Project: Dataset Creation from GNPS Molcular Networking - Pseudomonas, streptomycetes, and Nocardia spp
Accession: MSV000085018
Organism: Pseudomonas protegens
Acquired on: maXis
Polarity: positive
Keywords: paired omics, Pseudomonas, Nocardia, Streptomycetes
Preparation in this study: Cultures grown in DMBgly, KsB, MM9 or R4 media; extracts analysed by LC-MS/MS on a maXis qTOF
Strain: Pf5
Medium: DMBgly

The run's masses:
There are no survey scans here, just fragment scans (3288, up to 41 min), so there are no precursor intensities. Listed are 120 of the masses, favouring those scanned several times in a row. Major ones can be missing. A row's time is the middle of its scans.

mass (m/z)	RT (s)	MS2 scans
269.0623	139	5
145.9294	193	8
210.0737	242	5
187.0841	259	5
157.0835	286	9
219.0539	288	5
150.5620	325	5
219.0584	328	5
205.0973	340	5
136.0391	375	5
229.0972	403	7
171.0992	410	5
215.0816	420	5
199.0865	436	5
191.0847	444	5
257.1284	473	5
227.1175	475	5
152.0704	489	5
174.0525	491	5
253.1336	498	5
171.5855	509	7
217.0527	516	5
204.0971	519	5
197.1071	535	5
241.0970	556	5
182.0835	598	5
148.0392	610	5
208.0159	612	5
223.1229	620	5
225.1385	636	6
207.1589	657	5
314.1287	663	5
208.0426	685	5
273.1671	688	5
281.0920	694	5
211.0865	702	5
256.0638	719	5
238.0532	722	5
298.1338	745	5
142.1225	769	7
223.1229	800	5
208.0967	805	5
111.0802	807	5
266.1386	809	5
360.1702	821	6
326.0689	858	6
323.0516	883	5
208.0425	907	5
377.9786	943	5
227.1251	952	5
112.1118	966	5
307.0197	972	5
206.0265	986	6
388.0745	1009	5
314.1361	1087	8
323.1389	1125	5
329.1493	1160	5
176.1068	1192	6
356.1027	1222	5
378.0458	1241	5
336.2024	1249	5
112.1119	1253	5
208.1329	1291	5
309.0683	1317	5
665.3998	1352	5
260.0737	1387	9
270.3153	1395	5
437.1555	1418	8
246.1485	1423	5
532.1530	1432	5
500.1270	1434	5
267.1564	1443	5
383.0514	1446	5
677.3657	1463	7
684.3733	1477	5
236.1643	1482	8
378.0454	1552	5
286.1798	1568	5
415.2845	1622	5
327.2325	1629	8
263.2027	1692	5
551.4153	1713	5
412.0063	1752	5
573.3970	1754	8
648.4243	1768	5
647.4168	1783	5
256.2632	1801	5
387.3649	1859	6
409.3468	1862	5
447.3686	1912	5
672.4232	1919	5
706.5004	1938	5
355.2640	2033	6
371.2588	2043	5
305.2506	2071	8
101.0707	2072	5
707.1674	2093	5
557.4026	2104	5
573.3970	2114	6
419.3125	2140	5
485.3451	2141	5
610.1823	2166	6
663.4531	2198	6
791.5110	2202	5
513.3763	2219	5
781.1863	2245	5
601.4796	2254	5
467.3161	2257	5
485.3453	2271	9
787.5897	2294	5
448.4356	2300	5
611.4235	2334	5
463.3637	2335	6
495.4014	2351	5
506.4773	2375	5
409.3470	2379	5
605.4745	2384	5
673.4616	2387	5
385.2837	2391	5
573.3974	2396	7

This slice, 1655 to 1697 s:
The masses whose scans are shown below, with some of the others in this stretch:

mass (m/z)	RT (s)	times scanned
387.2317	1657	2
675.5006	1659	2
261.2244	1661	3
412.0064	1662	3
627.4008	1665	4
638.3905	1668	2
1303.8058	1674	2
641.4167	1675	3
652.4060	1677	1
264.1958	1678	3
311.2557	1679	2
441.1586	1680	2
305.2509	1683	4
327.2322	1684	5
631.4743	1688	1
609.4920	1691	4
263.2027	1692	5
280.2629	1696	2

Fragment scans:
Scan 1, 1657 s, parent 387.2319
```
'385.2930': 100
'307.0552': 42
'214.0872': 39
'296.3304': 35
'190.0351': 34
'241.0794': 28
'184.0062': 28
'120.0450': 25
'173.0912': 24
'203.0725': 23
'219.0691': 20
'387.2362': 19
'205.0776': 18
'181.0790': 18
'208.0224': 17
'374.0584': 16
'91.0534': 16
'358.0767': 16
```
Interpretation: No confident formula. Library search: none.

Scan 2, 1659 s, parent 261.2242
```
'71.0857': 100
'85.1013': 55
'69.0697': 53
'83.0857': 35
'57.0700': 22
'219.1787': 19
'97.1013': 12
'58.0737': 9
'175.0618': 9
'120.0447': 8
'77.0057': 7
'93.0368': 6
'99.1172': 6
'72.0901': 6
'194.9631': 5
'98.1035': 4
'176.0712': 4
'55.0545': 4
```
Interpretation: C15H33OS+; most likely C15H32OS as [M+H]+. No structure assigned.
Chance of each structure for C15H32OS [M+H]+: 1-propylsulfinyldodecane, CCCCCCCCCCCCS(=O)CCC: 0.21; none of these: 0.79
Assigned peaks: 219.1787 = C12H27OS+ (C3H6 lost); 99.1172 = C7H15+; 97.1013 = C7H13+; 93.0368 = C3H9OS+; 85.1013 = C6H13+; 83.0857 = C6H11+; 77.0057 = C2H5OS+; 71.0857 = C5H11+; 69.0697 = C5H9+; 57.0700 = C4H9+

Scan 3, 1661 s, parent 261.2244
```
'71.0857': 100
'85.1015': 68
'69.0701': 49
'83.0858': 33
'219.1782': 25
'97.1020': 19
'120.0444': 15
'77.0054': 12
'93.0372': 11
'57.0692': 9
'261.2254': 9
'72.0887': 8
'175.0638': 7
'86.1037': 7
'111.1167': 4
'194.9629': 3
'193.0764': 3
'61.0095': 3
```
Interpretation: C15H33OS+; most likely C15H32OS as [M+H]+. No structure assigned.
Chance of each structure for C15H32OS [M+H]+: 1-propylsulfinyldodecane, CCCCCCCCCCCCS(=O)CCC: 0.21; none of these: 0.79
Assigned peaks: 261.2254 = C15H33OS+ (precursor); 219.1782 = C12H27OS+ (C3H6 lost); 97.1020 = C7H13+; 93.0372 = C3H9OS+; 85.1015 = C6H13+; 83.0858 = C6H11+; 77.0054 = C2H5OS+; 71.0857 = C5H11+; 69.0701 = C5H9+; 57.0692 = C4H9+

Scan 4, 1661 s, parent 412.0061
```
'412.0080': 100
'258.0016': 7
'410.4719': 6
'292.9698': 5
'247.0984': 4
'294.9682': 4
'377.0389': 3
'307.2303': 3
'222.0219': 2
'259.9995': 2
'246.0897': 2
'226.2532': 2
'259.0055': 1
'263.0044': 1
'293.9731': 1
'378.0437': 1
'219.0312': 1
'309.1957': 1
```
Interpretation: C20H12Cl2N3OS+; most likely C20H11Cl2N3OS as [M+H]+. No structure assigned.

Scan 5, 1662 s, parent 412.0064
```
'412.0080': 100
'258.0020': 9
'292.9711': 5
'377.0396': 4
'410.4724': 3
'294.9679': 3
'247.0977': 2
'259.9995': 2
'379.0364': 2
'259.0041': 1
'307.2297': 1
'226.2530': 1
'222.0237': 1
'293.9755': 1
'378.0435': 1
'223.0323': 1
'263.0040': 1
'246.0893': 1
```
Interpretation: [M+H]+ of C20H11Cl2N3OS; a weak lead is Pyonitrin D, Oc1ccccc1-c1nc(-c2nc3c(Cl)cccc3c3c(Cl)c[nH]c23)cs1 or something close to it. Likely class: Quinolines and derivatives.
Chance of each structure for C20H11Cl2N3OS [M+H]+: Pyonitrin D, Oc1ccccc1-c1nc(-c2nc3c(Cl)cccc3c3c(Cl)c[nH]c23)cs1: 0.18; none of these: 0.82
Assigned peaks: 412.0080 = C20H12Cl2N3OS+ (precursor); 377.0396 = C20H12ClN3OS+•; 292.9711 = C13H7Cl2N2S+

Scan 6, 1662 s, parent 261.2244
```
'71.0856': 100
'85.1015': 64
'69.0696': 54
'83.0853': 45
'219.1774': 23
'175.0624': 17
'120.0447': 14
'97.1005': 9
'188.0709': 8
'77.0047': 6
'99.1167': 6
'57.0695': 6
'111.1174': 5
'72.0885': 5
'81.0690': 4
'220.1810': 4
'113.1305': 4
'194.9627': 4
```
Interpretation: C15H33OS+; most likely C15H32OS as [M+H]+. No structure assigned.
Chance of each structure for C15H32OS [M+H]+: 1-propylsulfinyldodecane, CCCCCCCCCCCCS(=O)CCC: 0.21; none of these: 0.79
Assigned peaks: 219.1774 = C12H27OS+ (C3H6 lost); 111.1174 = C8H15+; 99.1167 = C7H15+; 97.1005 = C7H13+; 85.1015 = C6H13+; 83.0853 = C6H11+; 71.0856 = C5H11+; 69.0696 = C5H9+; 57.0695 = C4H9+

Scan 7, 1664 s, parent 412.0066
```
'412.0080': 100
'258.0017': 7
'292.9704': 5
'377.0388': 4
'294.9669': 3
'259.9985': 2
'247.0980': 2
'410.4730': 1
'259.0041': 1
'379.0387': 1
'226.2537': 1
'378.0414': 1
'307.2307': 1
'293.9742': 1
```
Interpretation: [M+H]+ of C20H11Cl2N3OS; a weak lead is Pyonitrin D, Oc1ccccc1-c1nc(-c2nc3c(Cl)cccc3c3c(Cl)c[nH]c23)cs1 or something close to it. Likely class: Quinolines and derivatives.
Chance of each structure for C20H11Cl2N3OS [M+H]+: Pyonitrin D, Oc1ccccc1-c1nc(-c2nc3c(Cl)cccc3c3c(Cl)c[nH]c23)cs1: 0.19; none of these: 0.81
Assigned peaks: 412.0080 = C20H12Cl2N3OS+ (precursor); 377.0388 = C20H12ClN3OS+•; 292.9704 = C13H7Cl2N2S+

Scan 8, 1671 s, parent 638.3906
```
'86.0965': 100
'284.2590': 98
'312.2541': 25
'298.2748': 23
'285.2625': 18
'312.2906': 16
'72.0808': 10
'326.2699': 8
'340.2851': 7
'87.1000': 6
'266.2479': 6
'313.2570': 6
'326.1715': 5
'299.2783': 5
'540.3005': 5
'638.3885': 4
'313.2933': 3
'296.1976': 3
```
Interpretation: By mass alone: 86.0965 C5H12N+, 72.0808 C4H10N+. Possible markers: 86.0965 (leucine or isoleucine immonium). No confident formula. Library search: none.

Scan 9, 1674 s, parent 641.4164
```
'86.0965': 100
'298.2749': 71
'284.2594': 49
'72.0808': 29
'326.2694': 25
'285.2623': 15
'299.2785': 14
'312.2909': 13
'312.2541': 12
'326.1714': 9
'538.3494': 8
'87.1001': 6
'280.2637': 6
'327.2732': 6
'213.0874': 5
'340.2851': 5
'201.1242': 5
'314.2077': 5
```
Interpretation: By mass alone: 86.0965 C5H12N+, 72.0808 C4H10N+. Possible markers: 86.0965 (leucine or isoleucine immonium). No confident formula. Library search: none.

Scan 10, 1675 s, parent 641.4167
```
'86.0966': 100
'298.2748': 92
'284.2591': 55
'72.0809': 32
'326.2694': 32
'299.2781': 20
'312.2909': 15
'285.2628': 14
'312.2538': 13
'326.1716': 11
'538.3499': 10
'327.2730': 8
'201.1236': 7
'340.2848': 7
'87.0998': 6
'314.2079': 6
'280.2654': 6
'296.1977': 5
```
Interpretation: By mass alone: 86.0966 C5H12N+, 72.0809 C4H10N+. Possible markers: 86.0966 (leucine or isoleucine immonium). No confident formula. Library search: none.

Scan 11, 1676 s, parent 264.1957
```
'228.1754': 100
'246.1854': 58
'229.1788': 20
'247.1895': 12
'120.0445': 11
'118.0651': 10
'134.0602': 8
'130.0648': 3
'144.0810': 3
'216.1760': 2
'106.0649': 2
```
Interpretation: Ion formula C16H26NO2+; adduct and structure open. Likely class: Benzene and substituted derivatives.
Assigned peaks: 246.1854 = C16H24NO+ (H2O lost); 228.1754 = C16H22N+ (2 H2O lost); 134.0602 = C8H8NO+; 120.0445 = C7H6NO+; 118.0651 = C8H8N+

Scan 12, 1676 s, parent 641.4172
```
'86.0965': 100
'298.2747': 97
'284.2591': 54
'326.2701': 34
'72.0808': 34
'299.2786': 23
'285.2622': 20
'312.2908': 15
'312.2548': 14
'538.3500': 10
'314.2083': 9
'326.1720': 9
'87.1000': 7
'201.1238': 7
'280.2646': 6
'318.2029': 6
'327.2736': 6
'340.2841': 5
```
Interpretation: By mass alone: 86.0965 C5H12N+, 72.0808 C4H10N+. Possible markers: 86.0965 (leucine or isoleucine immonium). No confident formula. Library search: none.

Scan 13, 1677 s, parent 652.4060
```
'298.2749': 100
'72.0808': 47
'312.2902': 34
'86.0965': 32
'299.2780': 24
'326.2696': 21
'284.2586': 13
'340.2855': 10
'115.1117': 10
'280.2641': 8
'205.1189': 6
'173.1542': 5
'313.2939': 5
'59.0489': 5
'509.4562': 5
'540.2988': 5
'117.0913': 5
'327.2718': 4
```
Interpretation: By mass alone: 173.1542 C10H21O2+, 115.1117 C7H15O+, 86.0965 C5H12N+, 72.0808 C4H10N+, 59.0489 C3H7O+. Possible markers: 86.0965 (leucine or isoleucine immonium). No confident formula. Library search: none.

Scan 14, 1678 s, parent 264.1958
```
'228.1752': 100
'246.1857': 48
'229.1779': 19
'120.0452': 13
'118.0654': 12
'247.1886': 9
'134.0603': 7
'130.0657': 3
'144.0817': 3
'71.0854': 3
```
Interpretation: Ion formula C16H26NO2+; adduct and structure open. Likely class: Benzene and substituted derivatives.
Assigned peaks: 246.1857 = C16H24NO+ (H2O lost); 228.1752 = C16H22N+ (2 H2O lost); 134.0603 = C8H8NO+; 120.0452 = C7H6NO+; 118.0654 = C8H8N+

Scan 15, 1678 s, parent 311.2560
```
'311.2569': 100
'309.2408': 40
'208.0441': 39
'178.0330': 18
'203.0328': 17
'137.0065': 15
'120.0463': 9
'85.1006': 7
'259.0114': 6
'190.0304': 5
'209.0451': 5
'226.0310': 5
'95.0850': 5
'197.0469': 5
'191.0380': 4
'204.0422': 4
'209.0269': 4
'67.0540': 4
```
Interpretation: By mass alone: 95.0850 C7H11+, 67.0540 C5H7+. No confident formula. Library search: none.

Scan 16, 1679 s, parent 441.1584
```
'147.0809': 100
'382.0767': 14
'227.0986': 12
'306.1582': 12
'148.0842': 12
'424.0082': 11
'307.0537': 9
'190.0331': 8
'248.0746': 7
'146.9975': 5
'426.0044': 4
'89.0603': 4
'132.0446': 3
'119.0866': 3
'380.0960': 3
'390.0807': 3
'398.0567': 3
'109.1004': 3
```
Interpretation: Candidate ion formulas, none certain: C22H25N4O4S+, score 0.33. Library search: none.

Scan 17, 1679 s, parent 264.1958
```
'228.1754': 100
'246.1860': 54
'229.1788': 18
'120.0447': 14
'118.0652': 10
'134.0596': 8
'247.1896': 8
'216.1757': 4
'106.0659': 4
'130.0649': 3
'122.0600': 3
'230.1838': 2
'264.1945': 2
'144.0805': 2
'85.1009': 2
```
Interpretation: Ion formula C16H26NO2+; adduct and structure open. Likely class: Benzene and substituted derivatives.
Assigned peaks: 264.1945 = C16H26NO2+ (precursor); 246.1860 = C16H24NO+ (H2O lost); 228.1754 = C16H22N+ (2 H2O lost); 216.1757 = C15H22N+ (CH4O2 lost); 134.0596 = C8H8NO+; 120.0447 = C7H6NO+; 118.0652 = C8H8N+

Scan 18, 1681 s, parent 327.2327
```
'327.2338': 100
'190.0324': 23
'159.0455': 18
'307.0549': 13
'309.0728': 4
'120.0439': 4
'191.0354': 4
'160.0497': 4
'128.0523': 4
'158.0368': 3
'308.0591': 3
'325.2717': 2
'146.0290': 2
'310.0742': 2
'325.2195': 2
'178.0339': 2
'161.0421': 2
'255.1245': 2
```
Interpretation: Tentative composition C17H36NaO2S+. Another ion of the same compound would help confirm this.

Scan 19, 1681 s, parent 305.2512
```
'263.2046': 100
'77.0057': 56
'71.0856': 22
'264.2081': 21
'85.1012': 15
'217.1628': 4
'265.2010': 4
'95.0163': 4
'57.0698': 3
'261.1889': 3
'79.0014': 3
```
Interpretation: C17H37O2S+; most likely C17H36O2S as [M+H]+. No structure assigned.
Chance of each structure for C17H36O2S [M+H]+: CCCCCCCCCCCCS(=O)CCOC(C)C (in silico): 0.16; none of these: 0.84
Assigned peaks: 263.2046 = C14H31O2S+ (C3H6 lost); 217.1628 = C12H25OS+ (C5H12O lost); 95.0163 = C2H7O2S+; 85.1012 = C6H13+; 77.0057 = C2H5OS+; 71.0856 = C5H11+

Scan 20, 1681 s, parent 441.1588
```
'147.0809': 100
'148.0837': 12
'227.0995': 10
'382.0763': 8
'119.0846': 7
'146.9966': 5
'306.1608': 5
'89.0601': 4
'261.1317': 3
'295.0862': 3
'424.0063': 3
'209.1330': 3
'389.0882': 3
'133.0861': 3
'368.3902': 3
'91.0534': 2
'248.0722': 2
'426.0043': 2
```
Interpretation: No confident formula. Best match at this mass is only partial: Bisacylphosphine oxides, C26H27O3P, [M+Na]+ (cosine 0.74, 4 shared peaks).

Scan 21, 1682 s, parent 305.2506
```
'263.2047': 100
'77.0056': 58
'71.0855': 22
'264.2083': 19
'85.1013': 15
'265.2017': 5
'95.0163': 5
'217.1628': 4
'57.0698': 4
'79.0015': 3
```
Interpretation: C17H37O2S+; most likely C17H36O2S as [M+H]+. No structure assigned.
Chance of each structure for C17H36O2S [M+H]+: CCCCCCCCCCCCS(=O)CCOC(C)C (in silico): 0.16; none of these: 0.84
Assigned peaks: 263.2047 = C14H31O2S+ (C3H6 lost); 217.1628 = C12H25OS+ (C5H12O lost); 95.0163 = C2H7O2S+; 85.1013 = C6H13+; 77.0056 = C2H5OS+; 71.0855 = C5H11+

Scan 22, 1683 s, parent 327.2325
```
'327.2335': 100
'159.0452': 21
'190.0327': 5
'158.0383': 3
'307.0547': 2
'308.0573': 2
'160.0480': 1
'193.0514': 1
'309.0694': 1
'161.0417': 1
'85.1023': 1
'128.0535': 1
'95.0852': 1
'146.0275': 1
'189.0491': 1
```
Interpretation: Elutes with scan 19, and together they fit one molecule, C17H36O2S, as [M+H]+ there and [M+Na]+ here. The ion is then C17H36NaO2S+.

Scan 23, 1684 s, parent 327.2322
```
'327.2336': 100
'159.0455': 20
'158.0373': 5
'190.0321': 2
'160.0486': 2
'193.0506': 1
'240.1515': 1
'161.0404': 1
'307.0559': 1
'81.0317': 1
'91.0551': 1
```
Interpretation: Comes out with scan 19, and the two masses fit one molecule, C17H36O2S, as [M+H]+ there and [M+Na]+ here. The ion is then C17H36NaO2S+.
Assigned peaks: 327.2336 = C17H36NaO2S+ (precursor); 159.0455 = C5H12NaO2S+

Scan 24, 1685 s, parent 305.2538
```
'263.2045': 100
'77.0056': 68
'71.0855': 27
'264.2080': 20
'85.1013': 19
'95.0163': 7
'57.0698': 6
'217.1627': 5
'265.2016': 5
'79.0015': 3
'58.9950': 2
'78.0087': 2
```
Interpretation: By mass alone: 85.1013 C6H13+, 71.0855 C5H11+, 57.0698 C4H9+. No confident formula. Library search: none.

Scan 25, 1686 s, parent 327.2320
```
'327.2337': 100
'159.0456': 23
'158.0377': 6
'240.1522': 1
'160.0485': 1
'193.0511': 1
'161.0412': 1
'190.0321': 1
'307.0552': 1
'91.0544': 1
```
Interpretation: Comes out with scan 19, and the two masses fit one molecule, C17H36O2S, as [M+H]+ there and [M+Na]+ here. The ion is then C17H36NaO2S+.
Assigned peaks: 327.2337 = C17H36NaO2S+ (precursor); 159.0456 = C5H12NaO2S+

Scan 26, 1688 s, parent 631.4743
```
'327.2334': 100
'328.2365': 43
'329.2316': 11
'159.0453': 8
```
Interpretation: Elutes with scan 19, and the two masses fit one molecule, C17H36O2S, as [M+H]+ there and [2M+Na]+ here. So this ion is probably C34H72NaO4S2+.

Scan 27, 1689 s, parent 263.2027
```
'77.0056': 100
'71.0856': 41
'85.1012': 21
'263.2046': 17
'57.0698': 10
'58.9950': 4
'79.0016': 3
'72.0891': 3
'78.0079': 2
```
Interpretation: By mass alone: 85.1012 C6H13+, 71.0856 C5H11+, 57.0698 C4H9+. Candidate ion formulas, none certain: C14H31O2S+, score 0.11. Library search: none.

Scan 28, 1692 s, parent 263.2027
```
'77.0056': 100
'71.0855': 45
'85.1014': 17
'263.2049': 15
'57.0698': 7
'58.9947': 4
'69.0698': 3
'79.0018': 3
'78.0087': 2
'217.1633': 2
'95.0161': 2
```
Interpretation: By mass alone: 85.1014 C6H13+, 71.0855 C5H11+, 57.0698 C4H9+. Candidate ion formulas, none certain: C14H31O2S+, score 0.13. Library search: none.

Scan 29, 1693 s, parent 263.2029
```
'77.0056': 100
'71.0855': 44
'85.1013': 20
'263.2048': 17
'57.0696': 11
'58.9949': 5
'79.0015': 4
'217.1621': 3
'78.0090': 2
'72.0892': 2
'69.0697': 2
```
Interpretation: By mass alone: 85.1013 C6H13+, 71.0855 C5H11+, 57.0696 C4H9+. Candidate ion formulas, none certain: C14H31O2S+, score 0.17. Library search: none.

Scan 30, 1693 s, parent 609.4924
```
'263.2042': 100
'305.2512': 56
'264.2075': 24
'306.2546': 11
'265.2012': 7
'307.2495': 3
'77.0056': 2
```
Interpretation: Tentative composition C34H73O4S2+. Another ion of the same compound would help confirm this.
Assigned peaks: 305.2512 = C17H37O2S+; 263.2042 = C14H31O2S+

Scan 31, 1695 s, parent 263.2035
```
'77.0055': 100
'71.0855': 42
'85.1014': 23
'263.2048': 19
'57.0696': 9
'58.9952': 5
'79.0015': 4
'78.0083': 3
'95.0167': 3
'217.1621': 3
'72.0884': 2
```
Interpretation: By mass alone: 85.1014 C6H13+, 71.0855 C5H11+, 57.0696 C4H9+. Candidate ion formulas, none certain: C14H31O2S+, score 0.37. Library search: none.

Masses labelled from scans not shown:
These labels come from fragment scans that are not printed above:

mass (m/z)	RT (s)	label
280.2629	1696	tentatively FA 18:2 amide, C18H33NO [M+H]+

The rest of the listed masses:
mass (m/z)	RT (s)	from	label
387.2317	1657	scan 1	unassigned
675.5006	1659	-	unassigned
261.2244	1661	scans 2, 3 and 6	probably C15H32OS [M+H]+, in a PEG-type series, so probably a contaminant
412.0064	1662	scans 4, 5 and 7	tentatively Pyonitrin D or an isomer, C20H11Cl2N3OS [M+H]+
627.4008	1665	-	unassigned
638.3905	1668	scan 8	unassigned
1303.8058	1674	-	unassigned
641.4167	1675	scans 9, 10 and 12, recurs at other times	unassigned (perhaps background, or a peak's tail)
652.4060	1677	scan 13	unassigned
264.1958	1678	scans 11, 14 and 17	C16H26NO2+
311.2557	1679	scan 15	unassigned
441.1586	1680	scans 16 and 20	unassigned
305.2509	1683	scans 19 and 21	probably C17H36O2S [M+H]+, in a PEG-type series, so probably a contaminant
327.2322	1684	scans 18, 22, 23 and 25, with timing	probably [M+Na]+ of the molecule that gives 305.2509 (C17H36O2S), in a PEG-type series, so probably a contaminant
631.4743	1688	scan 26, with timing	probably [2M+Na]+ of the molecule that gives 305.2509 (C17H36O2S), in a PEG-type series, so probably a contaminant
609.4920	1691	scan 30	tentatively C34H73O4S2+
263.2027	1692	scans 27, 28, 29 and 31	unassigned

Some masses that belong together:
- At 1683 s, 3 masses probably come from one molecule, C17H36O2S, in a PEG-type series, so probably a contaminant: 305.2509 [M+H]+, 327.2322 [M+Na]+ and 631.4743 [2M+Na]+.